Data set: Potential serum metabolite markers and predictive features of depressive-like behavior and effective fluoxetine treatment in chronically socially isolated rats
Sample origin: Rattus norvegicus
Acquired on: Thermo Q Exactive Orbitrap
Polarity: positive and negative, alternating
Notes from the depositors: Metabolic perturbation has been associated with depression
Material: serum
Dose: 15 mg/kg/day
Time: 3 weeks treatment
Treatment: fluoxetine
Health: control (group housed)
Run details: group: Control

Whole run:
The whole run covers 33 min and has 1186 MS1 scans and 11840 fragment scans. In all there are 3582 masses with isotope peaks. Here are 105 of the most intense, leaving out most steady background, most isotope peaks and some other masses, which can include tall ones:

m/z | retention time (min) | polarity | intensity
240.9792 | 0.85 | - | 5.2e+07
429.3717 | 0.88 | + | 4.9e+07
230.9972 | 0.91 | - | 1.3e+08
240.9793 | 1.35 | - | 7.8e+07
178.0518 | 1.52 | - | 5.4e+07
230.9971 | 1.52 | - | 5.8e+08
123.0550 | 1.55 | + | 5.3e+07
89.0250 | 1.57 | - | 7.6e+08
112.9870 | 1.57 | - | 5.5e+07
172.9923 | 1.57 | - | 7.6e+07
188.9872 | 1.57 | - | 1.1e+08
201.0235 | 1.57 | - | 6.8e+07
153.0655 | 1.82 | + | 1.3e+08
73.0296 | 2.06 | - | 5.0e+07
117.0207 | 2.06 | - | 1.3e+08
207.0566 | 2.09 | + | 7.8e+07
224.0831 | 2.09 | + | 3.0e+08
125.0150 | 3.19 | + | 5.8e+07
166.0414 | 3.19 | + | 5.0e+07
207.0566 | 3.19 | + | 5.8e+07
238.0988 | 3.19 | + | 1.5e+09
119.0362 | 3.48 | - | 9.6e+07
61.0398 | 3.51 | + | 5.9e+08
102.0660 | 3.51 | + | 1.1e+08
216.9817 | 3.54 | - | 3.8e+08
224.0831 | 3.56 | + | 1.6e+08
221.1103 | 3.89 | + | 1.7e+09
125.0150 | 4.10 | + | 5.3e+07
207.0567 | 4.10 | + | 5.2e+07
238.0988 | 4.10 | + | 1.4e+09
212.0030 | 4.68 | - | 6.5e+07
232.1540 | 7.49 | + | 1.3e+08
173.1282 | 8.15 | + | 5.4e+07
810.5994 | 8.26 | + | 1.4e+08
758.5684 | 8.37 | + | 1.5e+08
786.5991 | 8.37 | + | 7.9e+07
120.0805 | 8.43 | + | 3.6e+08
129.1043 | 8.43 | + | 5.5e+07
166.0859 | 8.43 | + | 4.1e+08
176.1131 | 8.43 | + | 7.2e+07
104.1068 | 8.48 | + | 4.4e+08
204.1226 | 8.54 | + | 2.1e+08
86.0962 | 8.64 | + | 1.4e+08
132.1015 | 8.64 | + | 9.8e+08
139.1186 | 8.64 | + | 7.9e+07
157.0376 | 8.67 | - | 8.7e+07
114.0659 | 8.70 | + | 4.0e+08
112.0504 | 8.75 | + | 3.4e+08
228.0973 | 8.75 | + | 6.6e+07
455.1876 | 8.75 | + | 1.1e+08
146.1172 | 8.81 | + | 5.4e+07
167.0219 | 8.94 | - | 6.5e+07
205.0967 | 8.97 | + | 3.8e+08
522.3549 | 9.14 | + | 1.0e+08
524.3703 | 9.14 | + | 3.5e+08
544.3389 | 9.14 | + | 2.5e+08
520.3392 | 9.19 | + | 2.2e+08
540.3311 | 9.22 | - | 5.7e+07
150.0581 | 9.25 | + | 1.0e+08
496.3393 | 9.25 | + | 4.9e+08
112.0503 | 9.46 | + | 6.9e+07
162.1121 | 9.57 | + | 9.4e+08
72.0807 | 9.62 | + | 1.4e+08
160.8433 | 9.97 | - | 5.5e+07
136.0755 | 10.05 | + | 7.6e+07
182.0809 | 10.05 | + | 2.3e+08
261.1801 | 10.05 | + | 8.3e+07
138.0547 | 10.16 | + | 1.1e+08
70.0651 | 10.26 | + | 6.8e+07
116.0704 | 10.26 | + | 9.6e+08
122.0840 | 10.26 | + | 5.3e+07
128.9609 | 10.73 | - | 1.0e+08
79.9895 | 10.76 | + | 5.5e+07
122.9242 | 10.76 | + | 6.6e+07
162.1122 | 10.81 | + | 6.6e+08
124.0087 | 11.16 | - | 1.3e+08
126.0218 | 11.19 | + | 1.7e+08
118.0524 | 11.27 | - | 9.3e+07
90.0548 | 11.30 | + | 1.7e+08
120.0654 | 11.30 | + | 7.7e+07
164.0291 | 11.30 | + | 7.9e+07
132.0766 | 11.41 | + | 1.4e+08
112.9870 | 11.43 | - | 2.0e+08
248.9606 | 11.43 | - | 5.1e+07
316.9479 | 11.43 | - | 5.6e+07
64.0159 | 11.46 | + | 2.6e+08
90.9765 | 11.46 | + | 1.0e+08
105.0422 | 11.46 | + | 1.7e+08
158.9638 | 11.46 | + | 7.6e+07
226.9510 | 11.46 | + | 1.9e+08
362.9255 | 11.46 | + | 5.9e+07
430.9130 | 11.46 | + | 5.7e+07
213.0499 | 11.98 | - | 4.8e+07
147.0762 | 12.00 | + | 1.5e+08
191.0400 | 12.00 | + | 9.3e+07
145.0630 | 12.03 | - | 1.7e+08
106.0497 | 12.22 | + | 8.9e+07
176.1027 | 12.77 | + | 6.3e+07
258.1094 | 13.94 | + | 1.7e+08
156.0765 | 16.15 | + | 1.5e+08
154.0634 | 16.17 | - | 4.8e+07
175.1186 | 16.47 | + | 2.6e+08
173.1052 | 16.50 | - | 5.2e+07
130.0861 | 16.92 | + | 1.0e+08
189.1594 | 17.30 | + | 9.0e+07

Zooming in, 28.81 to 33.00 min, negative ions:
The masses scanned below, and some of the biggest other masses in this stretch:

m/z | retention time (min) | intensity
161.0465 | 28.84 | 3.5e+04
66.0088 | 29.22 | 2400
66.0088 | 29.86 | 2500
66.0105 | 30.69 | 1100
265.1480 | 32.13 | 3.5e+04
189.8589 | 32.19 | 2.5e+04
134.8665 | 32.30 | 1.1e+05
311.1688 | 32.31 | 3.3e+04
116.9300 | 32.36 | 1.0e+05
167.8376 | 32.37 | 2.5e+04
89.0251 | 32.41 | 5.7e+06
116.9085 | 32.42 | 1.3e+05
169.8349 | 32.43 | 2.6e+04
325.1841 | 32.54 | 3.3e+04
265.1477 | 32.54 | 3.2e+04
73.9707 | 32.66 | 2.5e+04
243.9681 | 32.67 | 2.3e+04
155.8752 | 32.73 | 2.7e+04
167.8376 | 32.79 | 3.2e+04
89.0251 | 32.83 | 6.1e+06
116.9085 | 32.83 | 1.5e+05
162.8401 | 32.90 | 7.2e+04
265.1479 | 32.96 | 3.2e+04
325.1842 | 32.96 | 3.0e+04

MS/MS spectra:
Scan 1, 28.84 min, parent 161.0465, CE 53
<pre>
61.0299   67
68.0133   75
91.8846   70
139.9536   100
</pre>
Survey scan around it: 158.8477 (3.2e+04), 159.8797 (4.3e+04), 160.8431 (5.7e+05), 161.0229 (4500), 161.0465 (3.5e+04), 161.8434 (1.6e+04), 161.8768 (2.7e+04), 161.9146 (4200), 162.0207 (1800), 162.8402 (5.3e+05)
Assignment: Best ion formula, uncertain: C7H5N4O-. The spectrum may be mixed.

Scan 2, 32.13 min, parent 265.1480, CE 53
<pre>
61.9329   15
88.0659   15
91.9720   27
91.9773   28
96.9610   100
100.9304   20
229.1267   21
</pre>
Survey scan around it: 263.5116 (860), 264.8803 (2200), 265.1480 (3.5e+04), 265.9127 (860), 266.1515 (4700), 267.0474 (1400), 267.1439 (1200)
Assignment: Best ion formula, uncertain: C12H25O4S-. Estimated probability 0.90. Likely class: Organic sulfuric acids and derivatives. This scan alone may not settle the call.
Annotated peaks: 229.1267: C12H21O2S- (loss of 2 H2O); 96.9610: HO4S-
Possible structures for C12H26O4S [M-H]- (probability): Dodecyl sulfate, CCCCCCCCCCCCOS(=O)(=O)O: 0.28; something else: 0.72

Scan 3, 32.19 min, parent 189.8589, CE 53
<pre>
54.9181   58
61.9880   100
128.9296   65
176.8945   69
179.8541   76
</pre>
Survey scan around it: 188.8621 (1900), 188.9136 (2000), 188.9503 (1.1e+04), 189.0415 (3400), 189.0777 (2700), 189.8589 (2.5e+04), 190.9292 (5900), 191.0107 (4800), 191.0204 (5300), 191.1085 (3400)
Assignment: Likely inorganic or metal-containing ion. Estimated probability 0.65.

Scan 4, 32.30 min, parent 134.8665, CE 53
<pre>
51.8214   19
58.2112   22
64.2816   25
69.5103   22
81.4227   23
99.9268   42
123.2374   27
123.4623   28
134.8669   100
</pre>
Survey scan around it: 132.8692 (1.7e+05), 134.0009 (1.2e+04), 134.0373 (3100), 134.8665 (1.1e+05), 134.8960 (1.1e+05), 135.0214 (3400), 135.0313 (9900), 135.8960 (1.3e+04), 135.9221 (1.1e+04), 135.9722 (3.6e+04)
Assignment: Likely inorganic or metal-containing ion. This scan alone may not settle the call. Estimated probability 0.63. The spectrum may be mixed.

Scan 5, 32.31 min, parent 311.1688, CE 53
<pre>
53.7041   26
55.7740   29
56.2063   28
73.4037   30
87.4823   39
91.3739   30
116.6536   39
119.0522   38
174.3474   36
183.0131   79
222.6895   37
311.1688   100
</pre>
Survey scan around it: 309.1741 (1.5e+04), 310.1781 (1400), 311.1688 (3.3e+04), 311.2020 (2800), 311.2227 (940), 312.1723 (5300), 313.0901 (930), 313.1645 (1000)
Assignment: C17H27O3S-; most likely C17H28O3S as [M-H]-. No structure assigned. Some main peaks are unassigned, so the spectrum may be mixed.

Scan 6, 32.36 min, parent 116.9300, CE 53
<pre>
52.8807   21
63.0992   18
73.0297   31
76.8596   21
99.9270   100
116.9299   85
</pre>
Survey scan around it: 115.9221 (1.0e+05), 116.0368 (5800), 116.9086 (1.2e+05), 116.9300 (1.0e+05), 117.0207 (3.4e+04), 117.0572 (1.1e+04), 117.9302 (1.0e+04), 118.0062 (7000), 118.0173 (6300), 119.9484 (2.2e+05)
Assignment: Likely inorganic or metal-containing ion. This scan alone may not settle the call. Estimated probability 0.78. The spectrum may be mixed.

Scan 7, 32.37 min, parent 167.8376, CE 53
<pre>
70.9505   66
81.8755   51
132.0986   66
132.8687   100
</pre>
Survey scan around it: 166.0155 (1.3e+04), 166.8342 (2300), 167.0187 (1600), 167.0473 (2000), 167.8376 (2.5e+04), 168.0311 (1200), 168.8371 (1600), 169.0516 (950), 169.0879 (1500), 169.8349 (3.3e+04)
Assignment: Likely inorganic or metal-containing ion. Estimated probability 0.65.

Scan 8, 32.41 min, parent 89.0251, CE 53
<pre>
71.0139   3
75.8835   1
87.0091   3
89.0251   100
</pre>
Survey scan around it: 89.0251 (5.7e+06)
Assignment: C3H5O3-; most likely C3H6O3 as [M-H]-. No structure assigned. Estimated probability 0.72.
Annotated peaks: 89.0251: C3H5O3- precursor; 71.0139: C3H3O2- (loss of H2O)
Possible structures for C3H6O3 [M-H]- (probability): Dihydroxyacetone, O=C(CO)CO: 0.05; Lactic acid, CC(O)C(=O)O: 0.05; 1,1-dihydroxypropan-2-one, CC(=O)C(O)O: 0.03; something else: 0.87

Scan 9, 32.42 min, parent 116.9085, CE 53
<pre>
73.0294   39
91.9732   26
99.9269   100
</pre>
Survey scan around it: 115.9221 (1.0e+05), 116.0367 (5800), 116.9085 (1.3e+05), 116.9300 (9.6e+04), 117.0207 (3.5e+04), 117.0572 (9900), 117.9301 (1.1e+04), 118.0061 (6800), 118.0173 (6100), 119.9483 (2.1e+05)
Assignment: Likely inorganic or metal-containing ion. This scan alone may not settle the call. Estimated probability 0.78. The spectrum may be mixed.

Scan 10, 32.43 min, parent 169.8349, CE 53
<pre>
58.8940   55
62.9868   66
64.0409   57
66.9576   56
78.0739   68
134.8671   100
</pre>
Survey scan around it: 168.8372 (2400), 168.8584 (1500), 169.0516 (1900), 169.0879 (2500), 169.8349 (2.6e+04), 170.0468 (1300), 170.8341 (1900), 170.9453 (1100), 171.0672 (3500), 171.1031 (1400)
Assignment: Likely inorganic or metal-containing ion. Estimated probability 0.65.

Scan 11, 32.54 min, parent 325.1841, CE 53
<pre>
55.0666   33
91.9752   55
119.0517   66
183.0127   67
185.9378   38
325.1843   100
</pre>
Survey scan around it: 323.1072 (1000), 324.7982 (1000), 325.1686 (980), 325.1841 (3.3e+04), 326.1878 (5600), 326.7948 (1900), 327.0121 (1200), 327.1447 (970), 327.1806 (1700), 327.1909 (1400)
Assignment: Best ion formula, uncertain: C18H29O3S-. This scan alone may not settle the call.

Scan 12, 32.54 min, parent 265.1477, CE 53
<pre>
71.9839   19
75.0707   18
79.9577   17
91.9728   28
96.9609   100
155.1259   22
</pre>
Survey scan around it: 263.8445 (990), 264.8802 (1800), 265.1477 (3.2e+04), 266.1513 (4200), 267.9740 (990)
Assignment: C12H25O4S-; most likely C12H26O4S as [M-H]-. No structure assigned. Estimated probability 0.71.
Annotated peaks: 96.9609: HO4S-
Possible structures for C12H26O4S [M-H]- (probability): Dodecyl sulfate, CCCCCCCCCCCCOS(=O)(=O)O: 0.47; something else: 0.53

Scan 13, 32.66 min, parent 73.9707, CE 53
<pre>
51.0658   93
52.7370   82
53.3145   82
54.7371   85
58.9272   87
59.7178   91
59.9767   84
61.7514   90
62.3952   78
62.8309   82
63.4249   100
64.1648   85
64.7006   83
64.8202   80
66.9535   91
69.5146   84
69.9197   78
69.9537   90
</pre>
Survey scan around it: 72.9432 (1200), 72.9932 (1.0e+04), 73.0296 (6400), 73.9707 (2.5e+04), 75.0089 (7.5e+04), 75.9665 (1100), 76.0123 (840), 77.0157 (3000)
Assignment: Likely inorganic or metal-containing ion. Estimated probability 0.65.

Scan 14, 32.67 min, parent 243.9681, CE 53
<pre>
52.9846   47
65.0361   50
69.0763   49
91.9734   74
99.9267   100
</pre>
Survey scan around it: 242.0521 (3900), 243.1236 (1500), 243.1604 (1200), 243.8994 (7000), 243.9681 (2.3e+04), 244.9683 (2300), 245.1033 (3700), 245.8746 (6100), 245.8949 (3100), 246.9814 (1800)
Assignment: Likely inorganic or metal-containing ion. Estimated probability 0.65.

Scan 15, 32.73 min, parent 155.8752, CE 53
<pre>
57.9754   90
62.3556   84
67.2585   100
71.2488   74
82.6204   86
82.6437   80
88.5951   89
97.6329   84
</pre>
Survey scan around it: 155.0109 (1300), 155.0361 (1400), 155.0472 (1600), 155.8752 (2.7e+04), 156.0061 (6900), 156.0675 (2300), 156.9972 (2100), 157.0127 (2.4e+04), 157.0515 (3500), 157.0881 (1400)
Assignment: Likely inorganic or metal-containing ion. This scan alone may not settle the call. Estimated probability 0.78.

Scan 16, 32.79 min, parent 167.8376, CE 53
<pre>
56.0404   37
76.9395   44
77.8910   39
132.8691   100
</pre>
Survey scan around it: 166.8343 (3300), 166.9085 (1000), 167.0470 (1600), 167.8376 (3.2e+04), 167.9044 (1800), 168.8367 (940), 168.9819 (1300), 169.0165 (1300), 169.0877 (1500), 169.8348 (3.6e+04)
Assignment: Likely inorganic or metal-containing ion. Estimated probability 0.65.

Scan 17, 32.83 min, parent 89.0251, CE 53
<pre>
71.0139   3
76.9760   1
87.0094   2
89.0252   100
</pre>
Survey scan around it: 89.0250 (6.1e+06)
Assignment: C3H5O3-; most likely C3H6O3 as [M-H]-. No structure assigned.

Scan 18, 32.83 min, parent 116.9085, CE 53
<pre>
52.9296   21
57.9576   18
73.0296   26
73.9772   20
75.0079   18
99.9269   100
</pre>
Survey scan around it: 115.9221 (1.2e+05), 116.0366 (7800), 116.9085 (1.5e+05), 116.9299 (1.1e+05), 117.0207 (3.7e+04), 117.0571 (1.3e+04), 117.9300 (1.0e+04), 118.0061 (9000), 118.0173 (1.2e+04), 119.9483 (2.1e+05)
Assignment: Likely inorganic or metal-containing ion. Estimated probability 0.65. The spectrum may be mixed.

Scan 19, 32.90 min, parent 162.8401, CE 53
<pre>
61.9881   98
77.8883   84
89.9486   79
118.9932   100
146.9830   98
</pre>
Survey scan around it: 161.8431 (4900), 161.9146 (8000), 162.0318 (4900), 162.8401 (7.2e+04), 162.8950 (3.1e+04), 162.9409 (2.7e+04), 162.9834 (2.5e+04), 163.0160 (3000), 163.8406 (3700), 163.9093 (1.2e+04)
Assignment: Likely inorganic or metal-containing ion. Estimated probability 0.65. The spectrum may be mixed.

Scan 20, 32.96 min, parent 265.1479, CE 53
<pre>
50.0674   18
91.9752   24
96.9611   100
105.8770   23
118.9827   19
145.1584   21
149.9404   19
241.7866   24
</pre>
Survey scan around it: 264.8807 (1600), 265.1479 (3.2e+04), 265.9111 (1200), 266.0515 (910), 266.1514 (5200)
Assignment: Best ion formula, uncertain: C12H25O4S-. This scan alone may not settle the call. Some main peaks are unassigned, so the spectrum may be mixed.

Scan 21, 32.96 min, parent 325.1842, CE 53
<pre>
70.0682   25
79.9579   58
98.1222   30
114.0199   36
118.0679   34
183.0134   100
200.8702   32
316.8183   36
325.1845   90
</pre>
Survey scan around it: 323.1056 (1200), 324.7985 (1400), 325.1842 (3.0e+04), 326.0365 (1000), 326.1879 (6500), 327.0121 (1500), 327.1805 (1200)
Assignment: Ion formula C18H29O3S-; adduct and structure open. This scan alone may not settle the call.

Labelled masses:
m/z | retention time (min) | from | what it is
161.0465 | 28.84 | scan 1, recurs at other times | tentatively C7H5N4O- (the spectrum may be mixed) (perhaps background, or a peak's tail)
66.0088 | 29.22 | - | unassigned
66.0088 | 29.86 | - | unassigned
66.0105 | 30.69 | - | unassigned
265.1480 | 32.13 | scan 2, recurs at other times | tentatively C12H25O4S- (perhaps background, or a peak's tail)
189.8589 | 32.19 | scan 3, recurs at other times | probably an inorganic or metal-containing ion (perhaps background, or a peak's tail)
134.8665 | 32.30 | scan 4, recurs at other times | probably an inorganic or metal-containing ion (perhaps background, or a peak's tail)
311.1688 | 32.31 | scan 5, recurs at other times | probably C17H28O3S [M-H]- (the spectrum may be mixed) (perhaps background, or a peak's tail)
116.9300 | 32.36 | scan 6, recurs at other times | probably an inorganic or metal-containing ion (perhaps background, or a peak's tail)
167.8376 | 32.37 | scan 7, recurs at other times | probably an inorganic or metal-containing ion (perhaps background, or a peak's tail)
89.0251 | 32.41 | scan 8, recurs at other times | probably C3H6O3 [M-H]- (perhaps background, or a peak's tail)
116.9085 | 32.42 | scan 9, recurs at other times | probably an inorganic or metal-containing ion (perhaps background, or a peak's tail)
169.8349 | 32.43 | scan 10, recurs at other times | probably an inorganic or metal-containing ion (perhaps background, or a peak's tail)
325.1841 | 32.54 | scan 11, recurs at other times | tentatively C18H29O3S- (perhaps background, or a peak's tail)
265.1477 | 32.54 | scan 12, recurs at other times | probably C12H26O4S [M-H]- (perhaps background, or a peak's tail)
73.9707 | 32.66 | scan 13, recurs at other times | probably an inorganic or metal-containing ion (perhaps background, or a peak's tail)
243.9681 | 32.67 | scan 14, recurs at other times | probably an inorganic or metal-containing ion (perhaps background, or a peak's tail)
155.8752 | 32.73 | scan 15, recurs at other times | probably an inorganic or metal-containing ion (perhaps background, or a peak's tail)
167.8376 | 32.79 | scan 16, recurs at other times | probably an inorganic or metal-containing ion (perhaps background, or a peak's tail)
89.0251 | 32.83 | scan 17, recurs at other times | probably C3H6O3 [M-H]- (perhaps background, or a peak's tail)
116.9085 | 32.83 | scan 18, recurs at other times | probably an inorganic or metal-containing ion (perhaps background, or a peak's tail)
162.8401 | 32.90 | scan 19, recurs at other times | probably an inorganic or metal-containing ion (perhaps background, or a peak's tail)
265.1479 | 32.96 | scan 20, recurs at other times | tentatively C12H25O4S- (the spectrum may be mixed) (perhaps background, or a peak's tail)
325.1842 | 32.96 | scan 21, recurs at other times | probably C18H29O3S- (perhaps background, or a peak's tail)